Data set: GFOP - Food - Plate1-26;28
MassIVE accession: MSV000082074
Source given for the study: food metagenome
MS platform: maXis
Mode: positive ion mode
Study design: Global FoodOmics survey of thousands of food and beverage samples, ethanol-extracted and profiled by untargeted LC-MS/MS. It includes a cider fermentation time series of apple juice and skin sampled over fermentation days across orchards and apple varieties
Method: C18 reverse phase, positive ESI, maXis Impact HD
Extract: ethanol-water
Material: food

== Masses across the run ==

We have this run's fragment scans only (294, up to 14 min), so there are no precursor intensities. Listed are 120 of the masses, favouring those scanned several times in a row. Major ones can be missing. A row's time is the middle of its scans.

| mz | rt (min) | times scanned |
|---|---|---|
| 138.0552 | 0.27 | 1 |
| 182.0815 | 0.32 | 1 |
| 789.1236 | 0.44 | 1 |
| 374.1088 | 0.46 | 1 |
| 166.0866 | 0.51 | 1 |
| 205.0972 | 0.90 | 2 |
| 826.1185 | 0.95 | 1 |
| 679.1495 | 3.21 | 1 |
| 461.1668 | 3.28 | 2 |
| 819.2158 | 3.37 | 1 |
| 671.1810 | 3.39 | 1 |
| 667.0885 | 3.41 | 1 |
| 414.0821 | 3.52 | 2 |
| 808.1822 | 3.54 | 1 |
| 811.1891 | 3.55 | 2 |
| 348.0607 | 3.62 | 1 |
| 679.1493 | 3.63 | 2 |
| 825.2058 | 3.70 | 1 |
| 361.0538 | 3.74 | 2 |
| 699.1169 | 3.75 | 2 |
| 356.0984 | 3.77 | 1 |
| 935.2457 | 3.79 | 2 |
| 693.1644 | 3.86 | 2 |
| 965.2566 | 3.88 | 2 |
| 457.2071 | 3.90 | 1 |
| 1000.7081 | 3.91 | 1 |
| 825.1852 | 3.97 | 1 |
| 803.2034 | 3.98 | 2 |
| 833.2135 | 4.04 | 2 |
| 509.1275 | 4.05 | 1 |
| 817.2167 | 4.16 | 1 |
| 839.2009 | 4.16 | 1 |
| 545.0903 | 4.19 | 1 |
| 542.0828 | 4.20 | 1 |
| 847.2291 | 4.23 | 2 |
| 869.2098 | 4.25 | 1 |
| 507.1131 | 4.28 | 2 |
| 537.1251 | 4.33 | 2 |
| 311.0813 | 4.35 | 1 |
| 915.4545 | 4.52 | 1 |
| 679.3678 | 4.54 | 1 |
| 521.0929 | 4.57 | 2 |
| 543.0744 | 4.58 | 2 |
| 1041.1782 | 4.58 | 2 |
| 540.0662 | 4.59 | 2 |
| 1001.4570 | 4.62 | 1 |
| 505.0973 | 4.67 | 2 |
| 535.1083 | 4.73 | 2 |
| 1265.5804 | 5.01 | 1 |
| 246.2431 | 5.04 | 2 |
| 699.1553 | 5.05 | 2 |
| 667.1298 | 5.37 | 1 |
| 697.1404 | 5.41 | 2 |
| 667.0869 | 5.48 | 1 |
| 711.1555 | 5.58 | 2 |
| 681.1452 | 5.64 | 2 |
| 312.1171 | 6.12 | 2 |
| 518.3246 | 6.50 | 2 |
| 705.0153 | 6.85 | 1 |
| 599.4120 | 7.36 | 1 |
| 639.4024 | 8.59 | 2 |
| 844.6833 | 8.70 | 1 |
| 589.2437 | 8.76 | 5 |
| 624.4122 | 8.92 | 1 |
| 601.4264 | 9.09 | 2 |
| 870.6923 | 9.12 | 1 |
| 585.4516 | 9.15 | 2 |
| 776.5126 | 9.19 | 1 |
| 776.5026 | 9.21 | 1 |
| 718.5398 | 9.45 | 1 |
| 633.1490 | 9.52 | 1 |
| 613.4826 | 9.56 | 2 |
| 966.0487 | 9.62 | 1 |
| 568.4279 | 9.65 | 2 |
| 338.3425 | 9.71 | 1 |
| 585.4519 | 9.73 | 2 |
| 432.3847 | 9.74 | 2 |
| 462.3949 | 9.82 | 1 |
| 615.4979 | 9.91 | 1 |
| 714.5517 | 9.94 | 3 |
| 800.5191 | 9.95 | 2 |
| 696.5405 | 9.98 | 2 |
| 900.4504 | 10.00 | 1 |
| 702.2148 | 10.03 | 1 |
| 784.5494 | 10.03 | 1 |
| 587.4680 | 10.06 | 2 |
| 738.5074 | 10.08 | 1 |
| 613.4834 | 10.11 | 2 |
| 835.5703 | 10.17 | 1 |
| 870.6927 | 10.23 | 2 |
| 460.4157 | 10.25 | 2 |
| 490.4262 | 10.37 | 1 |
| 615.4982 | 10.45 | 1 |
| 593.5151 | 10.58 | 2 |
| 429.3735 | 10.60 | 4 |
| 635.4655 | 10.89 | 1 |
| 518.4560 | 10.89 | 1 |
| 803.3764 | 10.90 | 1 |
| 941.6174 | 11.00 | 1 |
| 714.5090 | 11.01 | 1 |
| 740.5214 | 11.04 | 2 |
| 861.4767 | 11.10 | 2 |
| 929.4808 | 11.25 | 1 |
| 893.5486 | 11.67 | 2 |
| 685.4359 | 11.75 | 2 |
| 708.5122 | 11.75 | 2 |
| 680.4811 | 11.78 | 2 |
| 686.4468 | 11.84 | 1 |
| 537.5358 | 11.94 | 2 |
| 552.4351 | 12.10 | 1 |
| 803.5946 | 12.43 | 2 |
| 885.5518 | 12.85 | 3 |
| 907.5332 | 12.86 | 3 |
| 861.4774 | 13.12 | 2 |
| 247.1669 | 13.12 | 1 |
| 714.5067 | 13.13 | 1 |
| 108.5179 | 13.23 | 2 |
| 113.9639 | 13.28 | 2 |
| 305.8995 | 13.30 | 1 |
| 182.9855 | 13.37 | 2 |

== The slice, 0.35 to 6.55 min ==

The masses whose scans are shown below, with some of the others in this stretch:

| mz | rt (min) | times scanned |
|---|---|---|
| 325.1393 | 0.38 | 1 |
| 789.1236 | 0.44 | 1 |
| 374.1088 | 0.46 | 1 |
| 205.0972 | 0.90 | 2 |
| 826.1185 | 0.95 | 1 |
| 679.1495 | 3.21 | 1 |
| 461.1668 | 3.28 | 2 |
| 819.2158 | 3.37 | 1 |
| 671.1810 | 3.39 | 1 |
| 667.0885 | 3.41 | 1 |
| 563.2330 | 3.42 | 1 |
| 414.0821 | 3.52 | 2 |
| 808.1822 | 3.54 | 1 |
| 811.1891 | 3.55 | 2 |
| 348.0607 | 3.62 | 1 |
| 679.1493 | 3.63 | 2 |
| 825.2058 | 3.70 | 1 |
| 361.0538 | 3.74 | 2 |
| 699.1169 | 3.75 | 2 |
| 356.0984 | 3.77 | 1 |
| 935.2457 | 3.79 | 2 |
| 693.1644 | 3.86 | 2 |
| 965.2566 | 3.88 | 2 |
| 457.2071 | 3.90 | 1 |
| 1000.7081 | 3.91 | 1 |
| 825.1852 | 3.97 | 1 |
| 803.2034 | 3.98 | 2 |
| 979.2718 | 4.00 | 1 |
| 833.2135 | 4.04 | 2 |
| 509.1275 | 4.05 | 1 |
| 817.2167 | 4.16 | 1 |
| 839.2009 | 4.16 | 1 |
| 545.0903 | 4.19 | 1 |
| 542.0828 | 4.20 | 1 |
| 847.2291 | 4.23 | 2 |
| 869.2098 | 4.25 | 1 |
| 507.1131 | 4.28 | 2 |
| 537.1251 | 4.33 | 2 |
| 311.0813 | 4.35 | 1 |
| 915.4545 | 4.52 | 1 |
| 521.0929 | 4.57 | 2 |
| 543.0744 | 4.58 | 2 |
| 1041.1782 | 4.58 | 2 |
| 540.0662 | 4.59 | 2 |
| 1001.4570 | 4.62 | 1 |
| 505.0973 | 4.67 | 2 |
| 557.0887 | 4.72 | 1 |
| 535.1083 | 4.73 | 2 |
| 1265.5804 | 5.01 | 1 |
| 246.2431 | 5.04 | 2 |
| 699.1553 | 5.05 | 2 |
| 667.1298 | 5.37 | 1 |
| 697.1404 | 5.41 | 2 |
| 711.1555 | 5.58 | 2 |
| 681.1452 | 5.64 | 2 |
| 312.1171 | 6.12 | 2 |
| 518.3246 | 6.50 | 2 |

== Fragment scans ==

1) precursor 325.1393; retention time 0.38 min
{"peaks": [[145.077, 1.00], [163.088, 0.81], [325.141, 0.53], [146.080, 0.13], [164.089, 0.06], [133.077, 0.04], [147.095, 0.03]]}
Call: Neutral losses: C6H12O6 to 145.077. Low-mass fragments fit 145.077 C9H9N2+. No formula scored well. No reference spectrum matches.

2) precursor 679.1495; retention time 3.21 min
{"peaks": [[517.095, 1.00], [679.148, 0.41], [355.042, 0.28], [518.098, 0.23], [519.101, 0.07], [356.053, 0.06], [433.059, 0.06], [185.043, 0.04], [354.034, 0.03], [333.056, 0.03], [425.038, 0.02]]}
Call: C28H32NaO18+; most likely C28H32O18 as [M+Na]+. No structure assigned. Confidence 0.71.
Assigned peaks: 355.042: C16H12NaO8+; 433.059: C14H18NaO14+; 517.095: C22H22NaO13+ (C6H10O5 lost); 679.148: C28H32NaO18+ precursor

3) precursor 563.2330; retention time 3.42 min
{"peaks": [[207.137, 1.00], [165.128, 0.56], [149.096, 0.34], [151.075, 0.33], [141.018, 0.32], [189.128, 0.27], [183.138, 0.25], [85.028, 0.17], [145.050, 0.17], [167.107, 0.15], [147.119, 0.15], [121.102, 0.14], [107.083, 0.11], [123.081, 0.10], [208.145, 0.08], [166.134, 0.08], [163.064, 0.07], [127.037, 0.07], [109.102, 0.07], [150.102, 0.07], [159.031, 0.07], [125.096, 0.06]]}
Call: The ion is C25H39O14+. Confidence 0.99.
Assigned peaks: 85.028: C4H5O2+; 109.102: C8H13+; 121.102: C9H13+; 123.081: C8H11O+; 125.096: C8H13O+; 141.018: C6H5O4+; 145.050: C6H9O4+; 149.096: C10H13O+; 151.075: C9H11O2+; 165.128: C11H17O+; 167.107: C10H15O2+; 183.138: C11H19O2+; 189.128: C13H17O+

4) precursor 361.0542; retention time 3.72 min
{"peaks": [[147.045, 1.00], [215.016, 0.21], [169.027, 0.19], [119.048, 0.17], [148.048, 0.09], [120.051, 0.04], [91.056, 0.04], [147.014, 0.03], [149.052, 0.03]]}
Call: The ion is C15H14NaO9+. Another ion of the same compound would help confirm this.

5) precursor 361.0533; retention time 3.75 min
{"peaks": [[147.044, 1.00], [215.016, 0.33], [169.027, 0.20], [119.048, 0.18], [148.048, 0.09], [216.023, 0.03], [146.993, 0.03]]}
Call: C15H14NaO9+; most likely C15H14O9 as [M+Na]+. No structure assigned. Confidence 1.00.
Ranked candidates for C15H14O9 [M+Na]+: 2-O-acetyl-trans-coutaric acid, CC(=O)OC(C(=O)O)C(OC(=O)C=Cc1ccc(O)cc1)C(=O)O 0.10; O=C(O)CC(C(=O)O)C(OC(=O)C=Cc1ccc(O)cc1)C(=O)O 0.07; O=C(O)CC(CC(=O)O)(OC(=O)C=Cc1ccc(O)cc1)C(=O)O (in silico) 0.04; other 0.79
Assigned peaks: 147.044: C9H7O2+; 169.027: C9H6NaO2+ (C6H8O7 lost); 215.016: C6H8NaO7+ (C9H6O2 lost)

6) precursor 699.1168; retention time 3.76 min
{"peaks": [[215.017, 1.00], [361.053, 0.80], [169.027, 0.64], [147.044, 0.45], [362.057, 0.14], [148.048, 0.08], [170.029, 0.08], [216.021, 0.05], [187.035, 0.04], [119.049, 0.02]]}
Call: Elutes with scan 5, and the two masses fit one molecule, C15H14O9, as [M+Na]+ there and [2M+Na]+ here. That would make the ion C30H28NaO18+.
Assigned peaks: 147.044: C9H7O2+; 169.027: C9H6NaO2+; 215.017: C6H8NaO7+; 361.053: C15H14NaO9+

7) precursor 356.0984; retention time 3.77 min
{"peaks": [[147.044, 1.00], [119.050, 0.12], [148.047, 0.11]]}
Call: Comes out with scan 5, and together they fit one molecule, C15H14O9, as [M+Na]+ there and [M+NH4]+ here. So this ion is probably C15H18NO9+.
Ranked candidates for C15H14O9 [M+NH4]+: 2-O-acetyl-trans-coutaric acid, CC(=O)OC(C(=O)O)C(OC(=O)C=Cc1ccc(O)cc1)C(=O)O 0.10; O=C(O)CC(C(=O)O)C(OC(=O)C=Cc1ccc(O)cc1)C(=O)O 0.09; O=C(O)CC(CC(=O)O)(OC(=O)C=Cc1ccc(O)cc1)C(=O)O (in silico) 0.05; other 0.76
Assigned peaks: 147.044: C9H7O2+

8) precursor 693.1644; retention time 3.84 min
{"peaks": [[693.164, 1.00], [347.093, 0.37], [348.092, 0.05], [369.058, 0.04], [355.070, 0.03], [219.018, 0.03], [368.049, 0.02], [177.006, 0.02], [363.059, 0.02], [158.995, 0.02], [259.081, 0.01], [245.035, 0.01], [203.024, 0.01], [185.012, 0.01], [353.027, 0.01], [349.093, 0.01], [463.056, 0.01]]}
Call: C29H34NaO18+; most likely C29H34O18 as [M+Na]+. No structure assigned. Confidence 0.94. Likely class: Flavonoids.
Ranked candidates for C29H34O18 [M+Na]+: COc1cc(-c2oc3cc(O)c(OC)c(O)c3c(=O)c2OC2OC(COC3OC(CO)C(O)C(O)C3O)C(O)C(O)C2O)ccc1O 0.11; COc1cc(-c2oc3cc(O)cc(O)c3c(=O)c2OC2OC(COC3OC(CO)C(O)C(O)C3O)C(O)C(O)C2O)cc(OC)c1O 0.07; other 0.82
Assigned peaks: 347.093: C21H15O5+; 369.058: C17H14NaO8+; 693.164: C29H34NaO18+ precursor

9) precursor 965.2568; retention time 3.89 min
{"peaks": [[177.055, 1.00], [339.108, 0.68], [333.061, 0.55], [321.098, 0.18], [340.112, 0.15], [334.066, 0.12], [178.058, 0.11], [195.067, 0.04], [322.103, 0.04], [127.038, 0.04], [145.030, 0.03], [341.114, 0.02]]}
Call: The ion is C43H49O25+. Confidence 0.98.
Assigned peaks: 177.055: C10H9O3+; 321.098: C16H17O7+; 333.061: C16H13O8+; 339.108: C16H19O8+

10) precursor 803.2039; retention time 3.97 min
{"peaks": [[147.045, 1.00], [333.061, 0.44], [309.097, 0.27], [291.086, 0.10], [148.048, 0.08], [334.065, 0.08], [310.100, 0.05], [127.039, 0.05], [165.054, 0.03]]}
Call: The ion is C37H39O20+. Confidence 0.99. Likely class: Flavonoids.
Assigned peaks: 127.039: C6H7O3+; 147.045: C9H7O2+; 291.086: C15H15O6+; 309.097: C15H17O7+; 333.061: C16H13O8+

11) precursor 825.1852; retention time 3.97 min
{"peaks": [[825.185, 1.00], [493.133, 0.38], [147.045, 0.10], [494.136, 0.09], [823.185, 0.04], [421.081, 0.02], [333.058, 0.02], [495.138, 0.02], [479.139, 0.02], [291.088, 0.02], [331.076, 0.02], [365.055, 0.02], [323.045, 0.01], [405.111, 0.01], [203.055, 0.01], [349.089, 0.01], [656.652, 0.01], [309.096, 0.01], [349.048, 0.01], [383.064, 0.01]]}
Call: Ion formula probably C37H38NaO20+. Confidence 0.75.
Assigned peaks: 147.045: C9H7O2+; 333.058: C14H14NaO8+; 421.081: C10H22NaO16+; 825.185: C37H38NaO20+ precursor

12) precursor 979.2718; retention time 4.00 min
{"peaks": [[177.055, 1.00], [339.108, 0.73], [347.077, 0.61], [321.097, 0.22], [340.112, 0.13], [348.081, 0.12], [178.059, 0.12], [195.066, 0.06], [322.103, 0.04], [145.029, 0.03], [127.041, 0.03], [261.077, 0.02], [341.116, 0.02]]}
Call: C44H51O25+; most likely C44H50O25 as [M+H]+. No structure assigned. Confidence 0.99.
Ranked candidates for C44H50O25 [M+H]+: COc1cc(C=CC(=O)OC2C(OCC3OC(Oc4c(-c5ccc(O)c(OC)c5)oc5cc(O)c(OC)c(O)c5c4=O)C(OC4OCC(O)(CO)C4O)C(O)C3O)OC(CO)C(O)C2O)ccc1O 0.18; other 0.82
Assigned peaks: 177.055: C10H9O3+; 195.066: C10H11O4+; 321.097: C16H17O7+; 339.108: C16H19O8+; 347.077: C17H15O8+

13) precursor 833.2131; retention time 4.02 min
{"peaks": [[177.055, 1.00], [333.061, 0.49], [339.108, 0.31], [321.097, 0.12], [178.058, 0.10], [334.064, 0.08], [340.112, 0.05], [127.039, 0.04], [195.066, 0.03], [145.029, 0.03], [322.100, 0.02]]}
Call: Tentatively COc1cc(C=CC(=O)OC2C(OCC3OC(Oc4c(-c5ccc(O)c(O)c5)oc5cc(O)c(OC)c(O)c5c4=O)C(O)C(O)C3O)OC(CO)C(O)C2O)ccc1O or a related isomer (C38H40O21, [M+H]+). Confidence 0.53. Likely class: Flavonoids.
Ranked candidates for C38H40O21 [M+H]+: COc1cc(C=CC(=O)OC2C(OCC3OC(Oc4c(-c5ccc(O)c(O)c5)oc5cc(O)c(OC)c(O)c5c4=O)C(O)C(O)C3O)OC(CO)C(O)C2O)ccc1O 0.15; COc1cc(C=CC(=O)OC2C(OC3C(Oc4c(-c5ccc(O)c(O)c5)oc5cc(O)c(OC)c(O)c5c4=O)OC(CO)C(O)C3O)OC(CO)C(O)C2O)ccc1O (in silico) 0.04; other 0.81
Assigned peaks: 177.055: C10H9O3+; 321.097: C16H17O7+; 333.061: C16H13O8+; 339.108: C16H19O8+

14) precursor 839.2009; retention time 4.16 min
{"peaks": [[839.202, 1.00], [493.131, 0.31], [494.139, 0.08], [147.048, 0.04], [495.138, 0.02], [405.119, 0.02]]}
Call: C38H40NaO20+; most likely C38H40O20 as [M+Na]+. No structure assigned. Confidence 0.81.
Assigned peaks: 405.119: C20H21O9+; 839.202: C38H40NaO20+ precursor

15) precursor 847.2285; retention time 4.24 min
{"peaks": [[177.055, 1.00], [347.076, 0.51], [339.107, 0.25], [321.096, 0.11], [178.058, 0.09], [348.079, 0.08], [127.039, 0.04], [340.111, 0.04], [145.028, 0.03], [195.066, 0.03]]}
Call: The ion is C39H43O21+. Confidence 0.99.
Assigned peaks: 127.039: C6H7O3+; 177.055: C10H9O3+; 339.107: C16H19O8+; 347.076: C17H15O8+

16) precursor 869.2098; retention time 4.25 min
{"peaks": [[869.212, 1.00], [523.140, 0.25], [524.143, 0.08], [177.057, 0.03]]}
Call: C39H42NaO21+; most likely C39H42O21 as [M+Na]+. No structure assigned. Another ion of the same compound would help confirm this. Confidence 0.88.

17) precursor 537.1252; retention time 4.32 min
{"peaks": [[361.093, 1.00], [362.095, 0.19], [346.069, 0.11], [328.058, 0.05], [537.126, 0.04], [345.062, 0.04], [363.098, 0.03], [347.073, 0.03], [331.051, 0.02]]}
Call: C24H25O14+; most likely C24H24O14 as [M+H]+. No structure assigned. Confidence 0.98. Likely class: Flavonoids.
Assigned peaks: 346.069: C17H14O8+•; 361.093: C18H17O8+ (C6H8O6 lost); 537.126: C24H25O14+ precursor

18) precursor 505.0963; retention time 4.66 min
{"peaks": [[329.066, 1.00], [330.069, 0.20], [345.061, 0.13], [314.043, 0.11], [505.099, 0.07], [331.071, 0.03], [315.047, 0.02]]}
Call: C23H21O13+; most likely C23H20O13 as [M+H]+. No structure assigned. Confidence 1.00.
Assigned peaks: 314.043: C16H10O7+•; 329.066: C17H13O7+ (C6H8O6 lost); 345.061: C17H13O8+ (C6H8O5 lost); 505.099: C23H21O13+ precursor

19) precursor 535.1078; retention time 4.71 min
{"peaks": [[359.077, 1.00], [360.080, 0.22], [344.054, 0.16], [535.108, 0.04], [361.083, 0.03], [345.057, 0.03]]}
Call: C24H23O14+; most likely C24H22O14 as [M+H]+. No structure assigned. Confidence 0.99.
Ranked candidates for C24H22O14 [M+H]+: COc1cc(-c2oc3cc4c(c(O)c3c(=O)c2OC)OCO4)ccc1OC1OC(C(=O)O)C(O)C(O)C1O 0.13; other 0.87
Assigned peaks: 344.054: C17H12O8+•; 359.077: C18H15O8+ (C6H8O6 lost); 535.108: C24H23O14+ precursor

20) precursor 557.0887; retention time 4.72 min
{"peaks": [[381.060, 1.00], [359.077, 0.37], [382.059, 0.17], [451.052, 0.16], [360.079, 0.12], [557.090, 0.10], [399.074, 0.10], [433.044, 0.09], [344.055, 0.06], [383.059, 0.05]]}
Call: Comes out with scan 19, and together they fit one molecule, C24H22O14, as [M+H]+ there and [M+Na]+ here. So this ion is probably C24H22NaO14+.
Assigned peaks: 359.077: C18H15O8+ (C6H7NaO6 lost); 381.060: C18H14NaO8+ (C6H8O6 lost); 451.052: C19H15O13+ (C5H7NaO lost); 557.090: C24H22NaO14+ precursor

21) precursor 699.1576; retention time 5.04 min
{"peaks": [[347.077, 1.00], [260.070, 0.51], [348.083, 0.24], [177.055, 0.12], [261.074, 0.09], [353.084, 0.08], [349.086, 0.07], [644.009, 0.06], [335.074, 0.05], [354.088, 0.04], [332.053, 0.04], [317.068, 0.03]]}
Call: Tentative formulas, best first: C28H36NaO17S+ 0.75. The first would be C28H36O17S as [M+Na]+. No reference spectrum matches.

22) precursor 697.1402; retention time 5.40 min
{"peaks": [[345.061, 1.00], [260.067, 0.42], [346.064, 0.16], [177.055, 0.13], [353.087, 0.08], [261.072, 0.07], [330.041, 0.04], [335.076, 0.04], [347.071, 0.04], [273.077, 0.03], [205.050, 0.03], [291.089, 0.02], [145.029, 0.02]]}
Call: The ion is C33H29O17+. Confidence 0.94.
Assigned peaks: 177.055: C10H9O3+; 345.061: C17H13O8+; 353.087: C16H17O9+

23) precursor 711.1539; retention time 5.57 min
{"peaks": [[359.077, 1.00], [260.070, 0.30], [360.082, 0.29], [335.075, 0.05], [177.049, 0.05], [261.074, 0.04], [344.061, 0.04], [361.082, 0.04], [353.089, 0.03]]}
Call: Ion formula probably C34H31O17+. Confidence 0.58.
Assigned peaks: 359.077: C18H15O8+

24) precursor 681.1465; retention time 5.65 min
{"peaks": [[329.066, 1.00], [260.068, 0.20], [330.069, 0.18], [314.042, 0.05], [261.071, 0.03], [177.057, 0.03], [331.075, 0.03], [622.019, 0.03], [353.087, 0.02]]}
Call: Ion formula probably C33H29O16+. Confidence 0.74.
Assigned peaks: 260.068: C14H12O5+•; 329.066: C17H13O7+

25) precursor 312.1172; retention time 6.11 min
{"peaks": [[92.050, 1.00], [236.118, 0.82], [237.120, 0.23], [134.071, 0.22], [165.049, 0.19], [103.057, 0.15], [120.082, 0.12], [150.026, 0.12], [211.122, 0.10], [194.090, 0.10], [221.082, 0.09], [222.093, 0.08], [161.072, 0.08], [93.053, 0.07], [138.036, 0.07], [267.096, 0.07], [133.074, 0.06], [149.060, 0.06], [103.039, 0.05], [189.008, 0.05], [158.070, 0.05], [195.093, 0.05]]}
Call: Fenamidone, C17H17N3OS, [M+H]+, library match (level 2). SMILES O=C1N(Nc2ccccc2)C(SC)=NC1(C)c1ccccc1 Regioisomers cannot be ruled out by MS2.
Assigned peaks: 92.050: C6H6N+ from *Nc1ccccc1; 103.057: C5H11S+; 134.071: C7H8N3+ (C10H10OS lost); 161.072: C9H9N2O+ (C8H9NS lost); 165.049: C8H9N2S+ (C9H9NO lost); 211.122: C14H15N2+ (C3H3NOS lost); 236.118: C15H14N3+ (C2H4OS lost); 267.096: C16H15N2S+ (CH3NO lost)

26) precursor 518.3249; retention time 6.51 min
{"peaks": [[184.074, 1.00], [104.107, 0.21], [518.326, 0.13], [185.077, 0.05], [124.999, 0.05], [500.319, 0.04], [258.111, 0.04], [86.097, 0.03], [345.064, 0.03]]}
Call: lysophosphatidylcholine; LPC 18:3; C26H48NO7P; [M+H]+.
Assigned peaks: 104.107: C5H14NO+; 124.999: C2H6O4P+; 184.074: C5H15NO4P+; 518.326: C26H49NO7P+ precursor

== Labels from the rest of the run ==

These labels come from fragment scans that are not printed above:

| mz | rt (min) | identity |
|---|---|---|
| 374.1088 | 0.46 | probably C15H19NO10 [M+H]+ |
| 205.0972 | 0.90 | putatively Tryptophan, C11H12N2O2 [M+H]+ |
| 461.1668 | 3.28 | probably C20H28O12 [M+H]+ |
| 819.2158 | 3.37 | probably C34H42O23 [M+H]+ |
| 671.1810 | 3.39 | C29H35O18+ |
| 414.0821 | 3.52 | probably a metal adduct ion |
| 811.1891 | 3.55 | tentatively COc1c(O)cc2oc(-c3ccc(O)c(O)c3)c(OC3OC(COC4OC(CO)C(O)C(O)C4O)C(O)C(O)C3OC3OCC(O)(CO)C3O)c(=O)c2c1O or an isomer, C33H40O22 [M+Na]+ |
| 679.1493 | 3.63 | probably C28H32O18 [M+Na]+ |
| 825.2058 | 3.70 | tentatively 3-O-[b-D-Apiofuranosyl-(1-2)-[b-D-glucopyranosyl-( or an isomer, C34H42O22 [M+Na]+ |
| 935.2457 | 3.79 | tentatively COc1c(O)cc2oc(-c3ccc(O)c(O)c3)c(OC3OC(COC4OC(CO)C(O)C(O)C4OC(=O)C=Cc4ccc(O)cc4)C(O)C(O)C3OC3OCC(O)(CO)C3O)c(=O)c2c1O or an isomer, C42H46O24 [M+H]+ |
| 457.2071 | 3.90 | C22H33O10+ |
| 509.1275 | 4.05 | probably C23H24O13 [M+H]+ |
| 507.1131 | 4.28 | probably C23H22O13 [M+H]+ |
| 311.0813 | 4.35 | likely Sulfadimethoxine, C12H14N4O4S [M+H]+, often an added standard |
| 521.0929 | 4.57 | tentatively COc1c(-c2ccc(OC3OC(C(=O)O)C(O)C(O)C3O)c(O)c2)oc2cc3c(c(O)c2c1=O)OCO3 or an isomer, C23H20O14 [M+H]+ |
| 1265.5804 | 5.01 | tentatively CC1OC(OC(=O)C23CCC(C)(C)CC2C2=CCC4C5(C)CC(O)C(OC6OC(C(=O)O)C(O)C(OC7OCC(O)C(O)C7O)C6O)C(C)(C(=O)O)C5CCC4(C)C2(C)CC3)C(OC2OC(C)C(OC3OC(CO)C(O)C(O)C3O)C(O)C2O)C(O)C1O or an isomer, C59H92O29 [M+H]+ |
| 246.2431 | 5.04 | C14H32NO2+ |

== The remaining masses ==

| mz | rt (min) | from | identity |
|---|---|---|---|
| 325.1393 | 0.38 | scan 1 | unassigned |
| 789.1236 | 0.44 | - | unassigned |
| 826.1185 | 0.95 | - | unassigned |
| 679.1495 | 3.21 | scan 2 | probably C28H32O18 [M+Na]+ |
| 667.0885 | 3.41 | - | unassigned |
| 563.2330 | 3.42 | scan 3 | C25H39O14+ |
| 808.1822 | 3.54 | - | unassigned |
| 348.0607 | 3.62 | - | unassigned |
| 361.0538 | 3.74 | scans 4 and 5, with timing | probably [M+Na]+ of the molecule that gives 356.0984 (C15H14O9) |
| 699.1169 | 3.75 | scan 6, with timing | probably [2M+Na]+ of the molecule that gives 356.0984 (C15H14O9) |
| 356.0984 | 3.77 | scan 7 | probably C15H14O9 [M+NH4]+ |
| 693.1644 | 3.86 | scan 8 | probably C29H34O18 [M+Na]+ |
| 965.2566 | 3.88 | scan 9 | C43H49O25+ |
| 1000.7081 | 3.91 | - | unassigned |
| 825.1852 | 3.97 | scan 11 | tentatively C37H38NaO20+ |
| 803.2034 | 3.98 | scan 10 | C37H39O20+ |
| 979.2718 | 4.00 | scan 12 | probably C44H50O25 [M+H]+ |
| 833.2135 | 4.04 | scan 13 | tentatively COc1cc(C=CC(=O)OC2C(OCC3OC(Oc4c(-c5ccc(O)c(O)c5)oc5cc(O)c(OC)c(O)c5c4=O)C(O)C(O)C3O)OC(CO)C(O)C2O)ccc1O or an isomer, C38H40O21 [M+H]+ |
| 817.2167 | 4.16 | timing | probably [M+H]+ of the molecule that gives 839.2009 (C38H40O20) |
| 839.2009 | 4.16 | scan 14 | probably C38H40O20 [M+Na]+ |
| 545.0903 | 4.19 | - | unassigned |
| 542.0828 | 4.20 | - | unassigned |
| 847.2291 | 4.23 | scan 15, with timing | probably [M+H]+ of the molecule that gives 869.2098 (C39H42O21) |
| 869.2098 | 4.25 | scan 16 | probably C39H42O21 [M+Na]+ |
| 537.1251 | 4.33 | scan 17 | probably C24H24O14 [M+H]+ |
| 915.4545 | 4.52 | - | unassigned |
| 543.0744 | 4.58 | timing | probably [M+Na]+ of the molecule that gives 521.0929 (C23H20O14) |
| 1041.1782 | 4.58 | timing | probably [2M+H]+ of the molecule that gives 521.0929 (C23H20O14) |
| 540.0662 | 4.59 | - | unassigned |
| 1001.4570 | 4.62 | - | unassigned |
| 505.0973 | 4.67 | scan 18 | probably C23H20O13 [M+H]+ |
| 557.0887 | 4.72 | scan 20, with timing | probably [M+Na]+ of the molecule that gives 535.1083 (C24H22O14) |
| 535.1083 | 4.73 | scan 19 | probably C24H22O14 [M+H]+ |
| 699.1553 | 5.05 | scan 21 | unassigned |
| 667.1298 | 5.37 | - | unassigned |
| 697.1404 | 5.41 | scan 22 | C33H29O17+ |
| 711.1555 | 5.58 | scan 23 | tentatively C34H31O17+ |
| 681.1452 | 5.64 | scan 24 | tentatively C33H29O16+ |
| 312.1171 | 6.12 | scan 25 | putatively Fenamidone, C17H17N3OS [M+H]+ |
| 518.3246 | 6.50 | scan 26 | LPC 18:3, C26H48NO7P [M+H]+ |

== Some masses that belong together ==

- At 3.77 min, 3 masses probably come from one molecule, C15H14O9: 356.0984 [M+NH4]+, 361.0538 [M+Na]+ and 699.1169 [2M+Na]+.
- At 4.16 min, 2 masses probably come from one molecule, C38H40O20: 839.2009 [M+Na]+ and 817.2167 [M+H]+.
- At 4.25 min, 2 masses probably come from one molecule, C39H42O21: 869.2098 [M+Na]+ and 847.2291 [M+H]+.
- At 4.57 min, 3 masses probably come from one molecule, tentatively COc1c(-c2ccc(OC3OC(C(=O)O)C(O)C(O)C3O)c(O)c2)oc2cc3c(c(O)c2c1=O)OCO3 or an isomer (C23H20O14): 521.0929 [M+H]+, 543.0744 [M+Na]+ and 1041.1782 [2M+H]+.
- At 4.73 min, 2 masses probably come from one molecule, C24H22O14: 535.1083 [M+H]+ and 557.0887 [M+Na]+.